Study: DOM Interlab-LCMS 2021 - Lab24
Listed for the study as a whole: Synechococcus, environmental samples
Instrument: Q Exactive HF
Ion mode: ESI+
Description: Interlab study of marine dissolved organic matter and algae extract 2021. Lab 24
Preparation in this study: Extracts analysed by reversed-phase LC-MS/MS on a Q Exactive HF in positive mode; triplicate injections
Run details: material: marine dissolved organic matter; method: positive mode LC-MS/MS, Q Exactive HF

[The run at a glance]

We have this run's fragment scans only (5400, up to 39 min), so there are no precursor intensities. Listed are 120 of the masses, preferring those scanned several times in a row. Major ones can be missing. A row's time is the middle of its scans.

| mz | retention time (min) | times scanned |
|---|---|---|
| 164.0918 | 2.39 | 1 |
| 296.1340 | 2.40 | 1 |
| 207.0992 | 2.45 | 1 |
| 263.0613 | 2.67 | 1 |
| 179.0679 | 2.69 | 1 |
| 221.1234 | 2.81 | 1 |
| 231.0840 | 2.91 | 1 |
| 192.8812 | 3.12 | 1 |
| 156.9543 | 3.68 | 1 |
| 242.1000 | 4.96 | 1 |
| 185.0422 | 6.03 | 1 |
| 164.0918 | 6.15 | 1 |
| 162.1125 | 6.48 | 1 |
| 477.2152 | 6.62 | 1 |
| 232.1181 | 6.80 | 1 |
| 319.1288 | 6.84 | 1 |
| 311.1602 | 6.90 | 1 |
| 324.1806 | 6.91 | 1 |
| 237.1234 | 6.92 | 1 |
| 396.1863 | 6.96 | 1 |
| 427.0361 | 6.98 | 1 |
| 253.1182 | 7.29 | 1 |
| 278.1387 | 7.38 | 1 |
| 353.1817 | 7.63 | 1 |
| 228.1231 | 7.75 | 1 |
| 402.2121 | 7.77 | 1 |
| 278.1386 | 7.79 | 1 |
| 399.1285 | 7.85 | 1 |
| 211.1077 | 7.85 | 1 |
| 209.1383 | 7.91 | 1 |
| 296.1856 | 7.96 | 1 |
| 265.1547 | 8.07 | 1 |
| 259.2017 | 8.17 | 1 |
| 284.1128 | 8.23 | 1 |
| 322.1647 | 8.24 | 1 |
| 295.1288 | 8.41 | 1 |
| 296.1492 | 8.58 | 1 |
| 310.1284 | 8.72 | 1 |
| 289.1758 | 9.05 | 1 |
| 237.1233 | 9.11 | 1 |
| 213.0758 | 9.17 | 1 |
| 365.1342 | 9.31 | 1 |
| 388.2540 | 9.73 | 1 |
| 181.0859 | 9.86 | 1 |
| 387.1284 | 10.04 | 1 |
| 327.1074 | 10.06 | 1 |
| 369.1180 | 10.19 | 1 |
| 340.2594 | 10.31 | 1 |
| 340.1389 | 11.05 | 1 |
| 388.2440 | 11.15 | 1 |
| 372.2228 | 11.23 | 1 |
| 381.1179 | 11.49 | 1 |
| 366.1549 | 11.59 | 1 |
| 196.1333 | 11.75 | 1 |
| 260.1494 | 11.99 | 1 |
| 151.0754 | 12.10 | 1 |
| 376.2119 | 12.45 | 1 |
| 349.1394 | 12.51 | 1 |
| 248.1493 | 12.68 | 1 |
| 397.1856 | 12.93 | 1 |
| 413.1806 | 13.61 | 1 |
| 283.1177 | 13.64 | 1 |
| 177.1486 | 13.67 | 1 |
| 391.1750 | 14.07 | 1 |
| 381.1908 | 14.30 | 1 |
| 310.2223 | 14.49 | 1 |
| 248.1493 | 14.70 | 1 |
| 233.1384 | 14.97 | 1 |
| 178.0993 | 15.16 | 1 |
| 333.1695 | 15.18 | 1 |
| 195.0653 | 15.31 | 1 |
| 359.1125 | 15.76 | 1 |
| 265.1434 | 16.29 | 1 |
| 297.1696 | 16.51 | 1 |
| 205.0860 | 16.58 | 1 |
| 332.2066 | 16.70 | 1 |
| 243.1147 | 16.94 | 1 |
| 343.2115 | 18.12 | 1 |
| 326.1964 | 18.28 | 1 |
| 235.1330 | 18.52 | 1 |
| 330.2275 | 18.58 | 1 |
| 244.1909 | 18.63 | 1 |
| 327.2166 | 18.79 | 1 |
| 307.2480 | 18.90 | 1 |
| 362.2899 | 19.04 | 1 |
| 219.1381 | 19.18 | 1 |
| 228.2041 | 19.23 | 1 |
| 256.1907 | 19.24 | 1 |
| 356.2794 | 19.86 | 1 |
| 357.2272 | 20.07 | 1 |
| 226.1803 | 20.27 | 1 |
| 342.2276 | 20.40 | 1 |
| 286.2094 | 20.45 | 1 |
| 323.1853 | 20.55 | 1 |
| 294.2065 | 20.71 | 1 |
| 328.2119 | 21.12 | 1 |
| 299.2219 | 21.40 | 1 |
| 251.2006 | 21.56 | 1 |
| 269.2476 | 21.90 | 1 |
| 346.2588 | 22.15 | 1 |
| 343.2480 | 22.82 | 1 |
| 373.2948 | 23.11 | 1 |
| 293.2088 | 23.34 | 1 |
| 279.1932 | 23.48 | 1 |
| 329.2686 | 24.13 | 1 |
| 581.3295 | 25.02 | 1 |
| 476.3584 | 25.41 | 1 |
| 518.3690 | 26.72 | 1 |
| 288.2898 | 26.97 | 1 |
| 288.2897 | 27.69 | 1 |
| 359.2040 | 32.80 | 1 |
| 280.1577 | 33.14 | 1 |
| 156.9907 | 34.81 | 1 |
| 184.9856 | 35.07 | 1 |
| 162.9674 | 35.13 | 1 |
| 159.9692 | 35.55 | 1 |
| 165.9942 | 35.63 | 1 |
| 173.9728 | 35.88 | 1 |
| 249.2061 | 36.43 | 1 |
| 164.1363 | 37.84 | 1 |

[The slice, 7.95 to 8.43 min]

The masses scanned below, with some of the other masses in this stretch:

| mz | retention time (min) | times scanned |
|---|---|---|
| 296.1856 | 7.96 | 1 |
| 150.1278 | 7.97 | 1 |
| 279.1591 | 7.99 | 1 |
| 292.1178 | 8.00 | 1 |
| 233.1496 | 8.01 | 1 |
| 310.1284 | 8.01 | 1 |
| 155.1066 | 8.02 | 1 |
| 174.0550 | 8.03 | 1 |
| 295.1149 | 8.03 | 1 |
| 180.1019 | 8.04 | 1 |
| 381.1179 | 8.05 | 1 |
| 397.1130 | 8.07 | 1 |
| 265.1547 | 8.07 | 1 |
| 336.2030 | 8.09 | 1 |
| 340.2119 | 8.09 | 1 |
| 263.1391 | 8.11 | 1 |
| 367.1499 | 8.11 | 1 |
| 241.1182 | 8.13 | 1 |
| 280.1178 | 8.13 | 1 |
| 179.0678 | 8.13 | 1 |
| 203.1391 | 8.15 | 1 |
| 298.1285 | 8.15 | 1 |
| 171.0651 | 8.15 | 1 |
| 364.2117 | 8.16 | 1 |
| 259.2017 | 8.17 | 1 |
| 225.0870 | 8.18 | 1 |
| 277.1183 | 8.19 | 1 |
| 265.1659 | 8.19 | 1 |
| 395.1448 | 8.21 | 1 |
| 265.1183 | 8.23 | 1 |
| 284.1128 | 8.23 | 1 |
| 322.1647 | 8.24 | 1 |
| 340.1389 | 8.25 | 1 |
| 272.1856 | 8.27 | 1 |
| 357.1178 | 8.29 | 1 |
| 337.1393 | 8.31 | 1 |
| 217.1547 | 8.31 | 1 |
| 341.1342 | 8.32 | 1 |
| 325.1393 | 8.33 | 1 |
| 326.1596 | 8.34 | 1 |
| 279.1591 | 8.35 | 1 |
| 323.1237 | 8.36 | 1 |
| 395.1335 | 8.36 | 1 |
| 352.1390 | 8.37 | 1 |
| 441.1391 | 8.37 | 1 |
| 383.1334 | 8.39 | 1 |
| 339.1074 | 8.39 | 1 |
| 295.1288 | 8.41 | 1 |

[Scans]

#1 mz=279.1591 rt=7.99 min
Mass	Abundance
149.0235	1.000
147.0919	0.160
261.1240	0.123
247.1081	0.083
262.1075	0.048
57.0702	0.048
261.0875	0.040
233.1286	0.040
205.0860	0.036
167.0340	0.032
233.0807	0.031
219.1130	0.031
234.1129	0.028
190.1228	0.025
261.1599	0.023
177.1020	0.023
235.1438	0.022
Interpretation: Assigned ions: 149.0235 C8H5O3+, 57.0702 C4H9+. Likely formula C16H22O4 ([M+H]+, ion C16H23O4+). Confidence 0.99. Class: Benzene and substituted derivatives.
Possible structures for C16H22O4 [M+H]+ (probability):
  Dibutyl phthalate, CCCCOC(=O)c1ccccc1C(=O)OCCCC 0.32
  Octyl hydrogen phthalate, CCCCCCCCOC(=O)c1ccccc1C(=O)O 0.07
  Diisobutyl phthalate, CC(C)COC(=O)c1ccccc1C(=O)OCC(C)C 0.05
  Butyl isobutyl phthalate, CCCCOC(=O)c1ccccc1C(=O)OCC(C)C 0.05
  none of these 0.51

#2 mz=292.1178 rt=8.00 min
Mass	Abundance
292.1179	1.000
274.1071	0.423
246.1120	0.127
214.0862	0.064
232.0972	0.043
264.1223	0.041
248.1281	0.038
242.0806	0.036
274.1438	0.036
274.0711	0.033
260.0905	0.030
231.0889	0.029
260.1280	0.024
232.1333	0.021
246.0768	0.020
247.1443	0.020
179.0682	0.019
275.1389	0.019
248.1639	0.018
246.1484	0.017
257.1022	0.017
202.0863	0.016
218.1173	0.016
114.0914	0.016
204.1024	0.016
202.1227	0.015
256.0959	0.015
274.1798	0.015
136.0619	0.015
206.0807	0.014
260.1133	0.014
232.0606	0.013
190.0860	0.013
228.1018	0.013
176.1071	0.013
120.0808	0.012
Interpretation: Neutral losses: H2O to 274.1071, CH2O2 to 246.1120, C2H4O2 to 232.0972. Fragment formulas: 274.1071 C15H16NO4+, 246.1120 C14H16NO3+. Likely formula C15H17NO5 ([M+H]+, ion C15H18NO5+). Confidence 0.85.

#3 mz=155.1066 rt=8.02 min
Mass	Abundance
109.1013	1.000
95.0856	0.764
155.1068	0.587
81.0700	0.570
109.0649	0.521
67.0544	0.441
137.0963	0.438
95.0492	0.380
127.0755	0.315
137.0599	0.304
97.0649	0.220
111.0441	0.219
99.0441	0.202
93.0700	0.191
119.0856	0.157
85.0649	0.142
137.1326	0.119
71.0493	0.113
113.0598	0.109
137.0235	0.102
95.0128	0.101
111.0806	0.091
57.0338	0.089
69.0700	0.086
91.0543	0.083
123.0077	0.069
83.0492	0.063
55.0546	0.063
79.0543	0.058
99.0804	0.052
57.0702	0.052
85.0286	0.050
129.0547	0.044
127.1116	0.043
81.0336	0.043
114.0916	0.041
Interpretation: Fragments: 109.1013 C8H13+, 109.0649 C7H9O+, 95.0856 C7H11+, 81.0700 C6H9+. Likely formula C9H14O2 ([M+H]+, ion C9H15O2+). Confidence 0.82.
Possible structures for C9H14O2 [M+H]+ (probability):
  5-pent-1-enyloxolan-2-one, CCCC=CC1CCC(=O)O1 0.18
  none of these 0.82

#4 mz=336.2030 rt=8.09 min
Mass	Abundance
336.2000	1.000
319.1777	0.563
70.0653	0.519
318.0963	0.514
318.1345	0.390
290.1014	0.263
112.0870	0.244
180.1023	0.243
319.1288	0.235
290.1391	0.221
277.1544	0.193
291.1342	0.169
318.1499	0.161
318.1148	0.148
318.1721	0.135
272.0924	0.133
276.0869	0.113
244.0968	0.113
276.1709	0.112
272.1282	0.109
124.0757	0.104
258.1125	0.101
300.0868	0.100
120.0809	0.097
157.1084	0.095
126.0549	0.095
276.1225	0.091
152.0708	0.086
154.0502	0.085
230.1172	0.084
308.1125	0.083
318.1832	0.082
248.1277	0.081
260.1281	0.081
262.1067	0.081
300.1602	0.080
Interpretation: Neutral losses: NH3 to 319.1777. Likely formula C16H25N5O3 ([M+H]+, ion C16H26N5O3+).

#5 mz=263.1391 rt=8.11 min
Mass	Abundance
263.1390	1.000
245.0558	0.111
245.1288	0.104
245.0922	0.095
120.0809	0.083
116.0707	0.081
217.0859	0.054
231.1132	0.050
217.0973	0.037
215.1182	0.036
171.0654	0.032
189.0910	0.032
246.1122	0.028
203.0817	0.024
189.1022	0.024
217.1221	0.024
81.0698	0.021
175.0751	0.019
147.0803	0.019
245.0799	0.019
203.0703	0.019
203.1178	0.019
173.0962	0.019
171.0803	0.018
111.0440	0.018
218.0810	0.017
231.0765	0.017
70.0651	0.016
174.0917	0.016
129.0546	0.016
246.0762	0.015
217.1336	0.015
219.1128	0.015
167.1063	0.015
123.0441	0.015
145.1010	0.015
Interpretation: Neutral losses: NH3 to 246.1122, H2O to 245.1288, CH4O to 231.1132, C2H6O to 217.0973. Composition C14H19N2O3+; not identified further. Confidence 0.99.

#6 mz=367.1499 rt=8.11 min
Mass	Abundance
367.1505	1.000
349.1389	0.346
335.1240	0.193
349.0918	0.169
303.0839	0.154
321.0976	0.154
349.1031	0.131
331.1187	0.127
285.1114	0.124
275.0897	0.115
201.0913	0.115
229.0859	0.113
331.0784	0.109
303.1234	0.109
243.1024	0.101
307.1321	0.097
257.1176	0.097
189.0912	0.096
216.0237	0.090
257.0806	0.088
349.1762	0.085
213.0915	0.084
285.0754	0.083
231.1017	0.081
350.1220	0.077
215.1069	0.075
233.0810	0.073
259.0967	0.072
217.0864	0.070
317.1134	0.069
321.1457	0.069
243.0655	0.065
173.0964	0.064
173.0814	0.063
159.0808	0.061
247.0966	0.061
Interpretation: Neutral losses: H2O to 349.1389, CH4O to 335.1240, CH2O2 to 321.1457. Fragments: 349.1389 C17H21N2O6+, 335.1240 C16H19N2O6+, 321.0976 C16H17O7+, 201.0913 C13H13O2+. Ion formula probably C17H23N2O7+. Confidence 0.54.

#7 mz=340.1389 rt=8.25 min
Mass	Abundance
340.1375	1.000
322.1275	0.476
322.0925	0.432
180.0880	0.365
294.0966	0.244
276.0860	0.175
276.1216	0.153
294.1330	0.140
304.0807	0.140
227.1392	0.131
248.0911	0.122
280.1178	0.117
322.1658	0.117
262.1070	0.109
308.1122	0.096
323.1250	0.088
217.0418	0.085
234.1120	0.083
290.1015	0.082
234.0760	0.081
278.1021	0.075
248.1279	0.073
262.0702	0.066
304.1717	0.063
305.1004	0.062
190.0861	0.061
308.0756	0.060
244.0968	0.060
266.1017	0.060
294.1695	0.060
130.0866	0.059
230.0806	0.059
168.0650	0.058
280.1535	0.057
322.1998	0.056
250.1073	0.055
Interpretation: Neutral losses: H2O to 322.1275, CH2O2 to 294.1330, C2H6O to 294.0966, C2H4O2 to 280.1178. Ion formula probably C16H22NO7+. This scan alone may not settle the call.

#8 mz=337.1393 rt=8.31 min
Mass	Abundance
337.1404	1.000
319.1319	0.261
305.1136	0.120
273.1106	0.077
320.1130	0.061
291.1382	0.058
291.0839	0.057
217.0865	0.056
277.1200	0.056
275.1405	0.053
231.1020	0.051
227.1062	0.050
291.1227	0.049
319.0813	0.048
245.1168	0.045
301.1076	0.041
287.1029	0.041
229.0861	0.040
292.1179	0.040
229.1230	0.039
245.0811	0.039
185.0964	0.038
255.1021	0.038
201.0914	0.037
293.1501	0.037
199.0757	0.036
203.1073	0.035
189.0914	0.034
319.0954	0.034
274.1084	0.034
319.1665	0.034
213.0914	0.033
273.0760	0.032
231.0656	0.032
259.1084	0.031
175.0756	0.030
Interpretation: Neutral losses: NH3 to 320.1130, CH4O to 305.1136, CO2 to 293.1501, CH3NO to 292.1179. Ion formula probably C16H21N2O6+. This scan alone may not settle the call. Confidence 0.88.

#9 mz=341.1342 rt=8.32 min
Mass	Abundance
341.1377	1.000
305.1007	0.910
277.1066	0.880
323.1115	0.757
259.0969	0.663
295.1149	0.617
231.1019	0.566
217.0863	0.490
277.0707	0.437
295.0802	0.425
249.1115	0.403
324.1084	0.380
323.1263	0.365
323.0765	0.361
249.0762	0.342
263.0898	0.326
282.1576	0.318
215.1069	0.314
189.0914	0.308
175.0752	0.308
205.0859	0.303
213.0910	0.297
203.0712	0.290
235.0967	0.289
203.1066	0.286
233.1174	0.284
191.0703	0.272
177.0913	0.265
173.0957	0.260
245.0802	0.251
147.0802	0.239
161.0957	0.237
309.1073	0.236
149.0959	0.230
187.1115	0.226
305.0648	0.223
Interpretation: Neutral losses: NH3 to 324.1084, CH4O to 309.1073. Ion formula probably C15H21N2O7+. Another ion of the same compound would help confirm this. Confidence 0.68.

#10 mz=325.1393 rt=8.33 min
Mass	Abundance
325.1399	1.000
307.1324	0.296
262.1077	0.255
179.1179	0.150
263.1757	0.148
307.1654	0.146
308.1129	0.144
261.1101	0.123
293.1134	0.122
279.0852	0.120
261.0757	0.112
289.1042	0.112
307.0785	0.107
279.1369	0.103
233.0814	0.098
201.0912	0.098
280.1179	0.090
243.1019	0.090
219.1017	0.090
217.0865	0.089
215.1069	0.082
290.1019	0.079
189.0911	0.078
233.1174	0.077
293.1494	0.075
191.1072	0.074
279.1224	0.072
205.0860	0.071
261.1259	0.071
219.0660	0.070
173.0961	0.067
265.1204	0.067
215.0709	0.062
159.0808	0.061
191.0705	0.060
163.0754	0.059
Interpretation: Neutral losses: NH3 to 308.1129, CH4O to 293.1134, H2O + NH3 to 290.1019, CH3NO to 280.1179. Ion formula probably C15H21N2O6+. This scan alone may not settle the call. Confidence 0.74.

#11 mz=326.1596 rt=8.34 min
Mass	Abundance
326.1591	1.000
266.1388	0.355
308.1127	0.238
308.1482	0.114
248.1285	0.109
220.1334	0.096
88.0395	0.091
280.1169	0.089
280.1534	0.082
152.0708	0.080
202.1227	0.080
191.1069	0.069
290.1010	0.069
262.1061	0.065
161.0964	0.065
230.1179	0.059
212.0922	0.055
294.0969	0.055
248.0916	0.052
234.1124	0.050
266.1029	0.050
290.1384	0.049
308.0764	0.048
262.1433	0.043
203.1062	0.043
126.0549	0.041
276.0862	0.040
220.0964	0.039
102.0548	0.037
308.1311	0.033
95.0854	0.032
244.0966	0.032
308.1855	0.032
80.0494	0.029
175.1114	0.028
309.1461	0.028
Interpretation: Neutral losses: H2O to 308.1482, CH2O2 to 280.1534, C2H6O to 280.1169, C2H4O2 to 266.1388. Fragments: 266.1388 C14H20NO4+, 248.1285 C14H18NO3+, 220.1334 C13H18NO2+, 88.0395 C3H6NO2+. Likely formula C16H23NO6 ([M+H]+, ion C16H24NO6+). Confidence 0.74. Class: Carboxylic acids and derivatives.

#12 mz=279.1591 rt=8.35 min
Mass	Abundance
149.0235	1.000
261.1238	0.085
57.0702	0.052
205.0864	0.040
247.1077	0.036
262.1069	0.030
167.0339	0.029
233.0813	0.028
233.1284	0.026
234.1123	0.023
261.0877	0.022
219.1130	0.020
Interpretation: Assigned ions: 149.0235 C8H5O3+, 57.0702 C4H9+. Likely formula C16H22O4 ([M+H]+, ion C16H23O4+). Confidence 0.90. Class: Benzene and substituted derivatives.
Possible structures for C16H22O4 [M+H]+ (probability):
  Dibutyl phthalate, CCCCOC(=O)c1ccccc1C(=O)OCCCC 0.24
  Octyl hydrogen phthalate, CCCCCCCCOC(=O)c1ccccc1C(=O)O 0.09
  Butyl isobutyl phthalate, CCCCOC(=O)c1ccccc1C(=O)OCC(C)C 0.06
  Diisobutyl phthalate, CC(C)COC(=O)c1ccccc1C(=O)OCC(C)C 0.05
  none of these 0.56

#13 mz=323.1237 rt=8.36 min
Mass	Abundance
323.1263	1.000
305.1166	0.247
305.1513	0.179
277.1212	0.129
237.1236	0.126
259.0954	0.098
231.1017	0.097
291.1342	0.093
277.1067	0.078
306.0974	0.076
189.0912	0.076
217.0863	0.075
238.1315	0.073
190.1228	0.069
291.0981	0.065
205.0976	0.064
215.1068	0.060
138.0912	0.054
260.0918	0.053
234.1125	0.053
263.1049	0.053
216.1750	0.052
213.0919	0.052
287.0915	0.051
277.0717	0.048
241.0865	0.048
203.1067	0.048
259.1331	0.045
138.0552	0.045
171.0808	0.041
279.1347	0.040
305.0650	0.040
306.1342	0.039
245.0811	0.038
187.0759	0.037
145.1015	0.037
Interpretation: Neutral losses: NH3 to 306.0974, CH4O to 291.0981, CO2 to 279.1347, C3H2O3 to 237.1236. Small ions: 138.0912 C8H12NO+, 138.0552 C7H8NO2+. No formula scored well. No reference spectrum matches.

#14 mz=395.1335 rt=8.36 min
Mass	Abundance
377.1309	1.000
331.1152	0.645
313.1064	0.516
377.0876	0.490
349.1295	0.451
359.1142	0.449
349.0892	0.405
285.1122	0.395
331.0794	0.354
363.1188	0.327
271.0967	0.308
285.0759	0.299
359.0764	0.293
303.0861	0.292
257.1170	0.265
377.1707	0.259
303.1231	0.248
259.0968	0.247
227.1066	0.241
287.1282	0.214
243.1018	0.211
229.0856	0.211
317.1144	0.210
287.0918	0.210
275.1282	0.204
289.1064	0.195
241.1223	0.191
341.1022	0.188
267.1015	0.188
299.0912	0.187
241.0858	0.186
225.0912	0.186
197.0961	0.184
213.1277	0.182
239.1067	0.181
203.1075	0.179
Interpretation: Neutral losses: 3 H2O to 341.1022. Likely formula C19H22O9 ([M+H]+, ion C19H23O9+). Confidence 0.95.

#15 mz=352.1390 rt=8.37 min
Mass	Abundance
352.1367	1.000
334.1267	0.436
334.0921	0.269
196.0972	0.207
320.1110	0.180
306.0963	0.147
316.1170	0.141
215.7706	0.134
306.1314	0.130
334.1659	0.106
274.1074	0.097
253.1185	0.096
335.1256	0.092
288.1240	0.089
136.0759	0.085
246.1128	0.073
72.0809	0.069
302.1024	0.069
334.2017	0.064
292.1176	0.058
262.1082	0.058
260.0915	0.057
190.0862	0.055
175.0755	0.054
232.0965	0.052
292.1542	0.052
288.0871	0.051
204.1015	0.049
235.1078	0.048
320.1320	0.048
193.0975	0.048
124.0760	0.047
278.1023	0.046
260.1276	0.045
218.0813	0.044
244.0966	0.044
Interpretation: Neutral losses: 2 H2O to 316.1170, C2H6O to 306.0963, C2H4O2 to 292.1176, CH2O2 + H2O to 288.1240. Assigned ions: 288.1240 C16H18NO4+, 274.1074 C15H16NO4+, 196.0972 C10H14NO3+. Ion formula probably C17H22NO7+.

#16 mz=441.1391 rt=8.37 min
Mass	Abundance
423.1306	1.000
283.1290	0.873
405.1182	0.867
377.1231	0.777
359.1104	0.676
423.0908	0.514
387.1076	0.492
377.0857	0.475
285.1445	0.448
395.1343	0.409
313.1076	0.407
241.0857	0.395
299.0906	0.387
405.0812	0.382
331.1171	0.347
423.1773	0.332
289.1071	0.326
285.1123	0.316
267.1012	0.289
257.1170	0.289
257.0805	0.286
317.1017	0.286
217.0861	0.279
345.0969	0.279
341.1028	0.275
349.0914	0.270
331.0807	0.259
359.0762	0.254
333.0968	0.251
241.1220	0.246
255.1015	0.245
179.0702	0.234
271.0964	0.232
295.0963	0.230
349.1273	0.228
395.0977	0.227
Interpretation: Neutral losses: 2 H2O to 405.1182, CH2O2 to 395.1343, 3 H2O to 387.1076, CH2O2 + H2O to 377.1231. Composition C20H25O11+; not identified further. Confidence 0.92. Class: Prenol lipids.

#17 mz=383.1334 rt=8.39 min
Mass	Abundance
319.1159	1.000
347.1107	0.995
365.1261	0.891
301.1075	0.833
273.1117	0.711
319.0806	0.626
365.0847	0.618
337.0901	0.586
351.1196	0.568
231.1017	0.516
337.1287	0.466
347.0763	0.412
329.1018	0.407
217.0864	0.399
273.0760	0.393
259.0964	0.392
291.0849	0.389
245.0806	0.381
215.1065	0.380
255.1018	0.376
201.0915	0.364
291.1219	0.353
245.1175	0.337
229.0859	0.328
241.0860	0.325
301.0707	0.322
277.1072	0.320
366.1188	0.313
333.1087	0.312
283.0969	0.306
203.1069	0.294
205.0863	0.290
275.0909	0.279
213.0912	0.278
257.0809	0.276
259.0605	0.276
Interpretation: Neutral losses: CH2O2 to 337.1287, 3 H2O to 329.1018. Assigned product ions: 301.1075 C17H17O5+, 273.1117 C16H17O4+. Likely formula C18H22O9 ([M+H]+, ion C18H23O9+). Confidence 0.87.

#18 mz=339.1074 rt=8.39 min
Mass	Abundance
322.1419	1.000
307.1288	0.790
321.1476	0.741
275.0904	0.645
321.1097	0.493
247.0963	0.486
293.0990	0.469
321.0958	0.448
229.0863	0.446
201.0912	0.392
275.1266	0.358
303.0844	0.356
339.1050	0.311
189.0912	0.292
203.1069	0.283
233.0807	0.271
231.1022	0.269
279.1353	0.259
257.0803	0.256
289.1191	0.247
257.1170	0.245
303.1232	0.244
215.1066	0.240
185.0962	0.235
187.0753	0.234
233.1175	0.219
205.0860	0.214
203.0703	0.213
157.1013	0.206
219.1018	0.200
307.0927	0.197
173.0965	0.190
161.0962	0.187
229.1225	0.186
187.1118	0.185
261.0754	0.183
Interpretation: Neutral losses: CH2O2 + H2O to 275.0904. Assigned ions: 247.0963 C14H15O4+, 229.0863 C14H13O3+, 201.0912 C13H13O2+, 189.0912 C12H13O2+. Ion formula probably C16H19O8+.

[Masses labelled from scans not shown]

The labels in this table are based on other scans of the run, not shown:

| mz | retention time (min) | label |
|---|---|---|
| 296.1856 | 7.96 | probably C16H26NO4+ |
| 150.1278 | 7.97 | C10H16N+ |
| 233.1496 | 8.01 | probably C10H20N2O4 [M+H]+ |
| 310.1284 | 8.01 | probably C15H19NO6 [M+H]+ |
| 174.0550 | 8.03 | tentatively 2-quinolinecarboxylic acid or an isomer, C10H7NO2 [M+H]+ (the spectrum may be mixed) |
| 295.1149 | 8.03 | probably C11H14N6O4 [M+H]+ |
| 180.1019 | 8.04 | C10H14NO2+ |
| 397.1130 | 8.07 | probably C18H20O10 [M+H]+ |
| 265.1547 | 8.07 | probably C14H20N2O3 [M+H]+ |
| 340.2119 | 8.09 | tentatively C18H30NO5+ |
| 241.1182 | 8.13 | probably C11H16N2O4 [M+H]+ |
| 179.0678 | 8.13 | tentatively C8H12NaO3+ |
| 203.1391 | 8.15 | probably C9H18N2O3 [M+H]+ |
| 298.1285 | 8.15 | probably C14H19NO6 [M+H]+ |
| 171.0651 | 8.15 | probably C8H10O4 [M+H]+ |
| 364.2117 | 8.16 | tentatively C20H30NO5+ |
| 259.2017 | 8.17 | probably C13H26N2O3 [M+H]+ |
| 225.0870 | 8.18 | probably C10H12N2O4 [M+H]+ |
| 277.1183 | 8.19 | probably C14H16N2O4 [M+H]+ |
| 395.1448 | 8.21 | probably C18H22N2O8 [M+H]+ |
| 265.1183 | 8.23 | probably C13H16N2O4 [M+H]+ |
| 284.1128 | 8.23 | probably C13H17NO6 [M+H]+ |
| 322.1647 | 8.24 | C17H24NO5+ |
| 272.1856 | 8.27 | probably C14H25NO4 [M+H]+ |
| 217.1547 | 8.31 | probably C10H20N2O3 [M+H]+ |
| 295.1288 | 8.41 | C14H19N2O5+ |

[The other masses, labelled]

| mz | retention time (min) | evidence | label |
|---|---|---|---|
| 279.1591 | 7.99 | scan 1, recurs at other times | probably C16H22O4 [M+H]+ (perhaps background, or a peak's tail) |
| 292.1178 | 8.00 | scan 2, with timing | probably [M+H-H2O]+ of the molecule that gives 310.1284 (C15H19NO6) |
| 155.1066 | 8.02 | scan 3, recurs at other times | probably C9H14O2 [M+H]+ (perhaps background, or a peak's tail) |
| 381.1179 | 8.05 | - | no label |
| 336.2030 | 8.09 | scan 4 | probably C16H25N5O3 [M+H]+ |
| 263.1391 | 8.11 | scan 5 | C14H19N2O3+ |
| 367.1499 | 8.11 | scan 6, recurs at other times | tentatively C17H23N2O7+ (perhaps background, or a peak's tail) |
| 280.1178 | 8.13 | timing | probably [M+H-H2O]+ of the molecule that gives 298.1285 (C14H19NO6) |
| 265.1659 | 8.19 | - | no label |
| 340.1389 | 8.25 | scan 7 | tentatively C16H22NO7+ |
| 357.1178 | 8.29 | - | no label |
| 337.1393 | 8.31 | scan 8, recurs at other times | tentatively C16H21N2O6+ (perhaps background, or a peak's tail) |
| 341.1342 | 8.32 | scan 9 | tentatively C15H21N2O7+ |
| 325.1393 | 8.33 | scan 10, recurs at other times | tentatively C15H21N2O6+ (perhaps background, or a peak's tail) |
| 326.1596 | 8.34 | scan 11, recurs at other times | probably C16H23NO6 [M+H]+ (perhaps background, or a peak's tail) |
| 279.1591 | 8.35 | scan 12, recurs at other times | probably C16H22O4 [M+H]+ (perhaps background, or a peak's tail) |
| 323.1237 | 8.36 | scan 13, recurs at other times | no label (perhaps background, or a peak's tail) |
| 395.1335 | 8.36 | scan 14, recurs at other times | probably C19H22O9 [M+H]+ (perhaps background, or a peak's tail) |
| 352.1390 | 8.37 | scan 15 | tentatively C17H22NO7+ |
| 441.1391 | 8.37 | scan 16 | C20H25O11+ |
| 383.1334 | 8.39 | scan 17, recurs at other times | probably C18H22O9 [M+H]+ (perhaps background, or a peak's tail) |
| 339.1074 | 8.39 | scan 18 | tentatively C16H19O8+ |

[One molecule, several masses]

- At 8.01 min, 2 masses probably come from one molecule, C15H19NO6: 310.1284 [M+H]+ and 292.1178 [M+H-H2O]+.
- At 8.15 min, 2 masses probably come from one molecule, C14H19NO6: 298.1285 [M+H]+ and 280.1178 [M+H-H2O]+.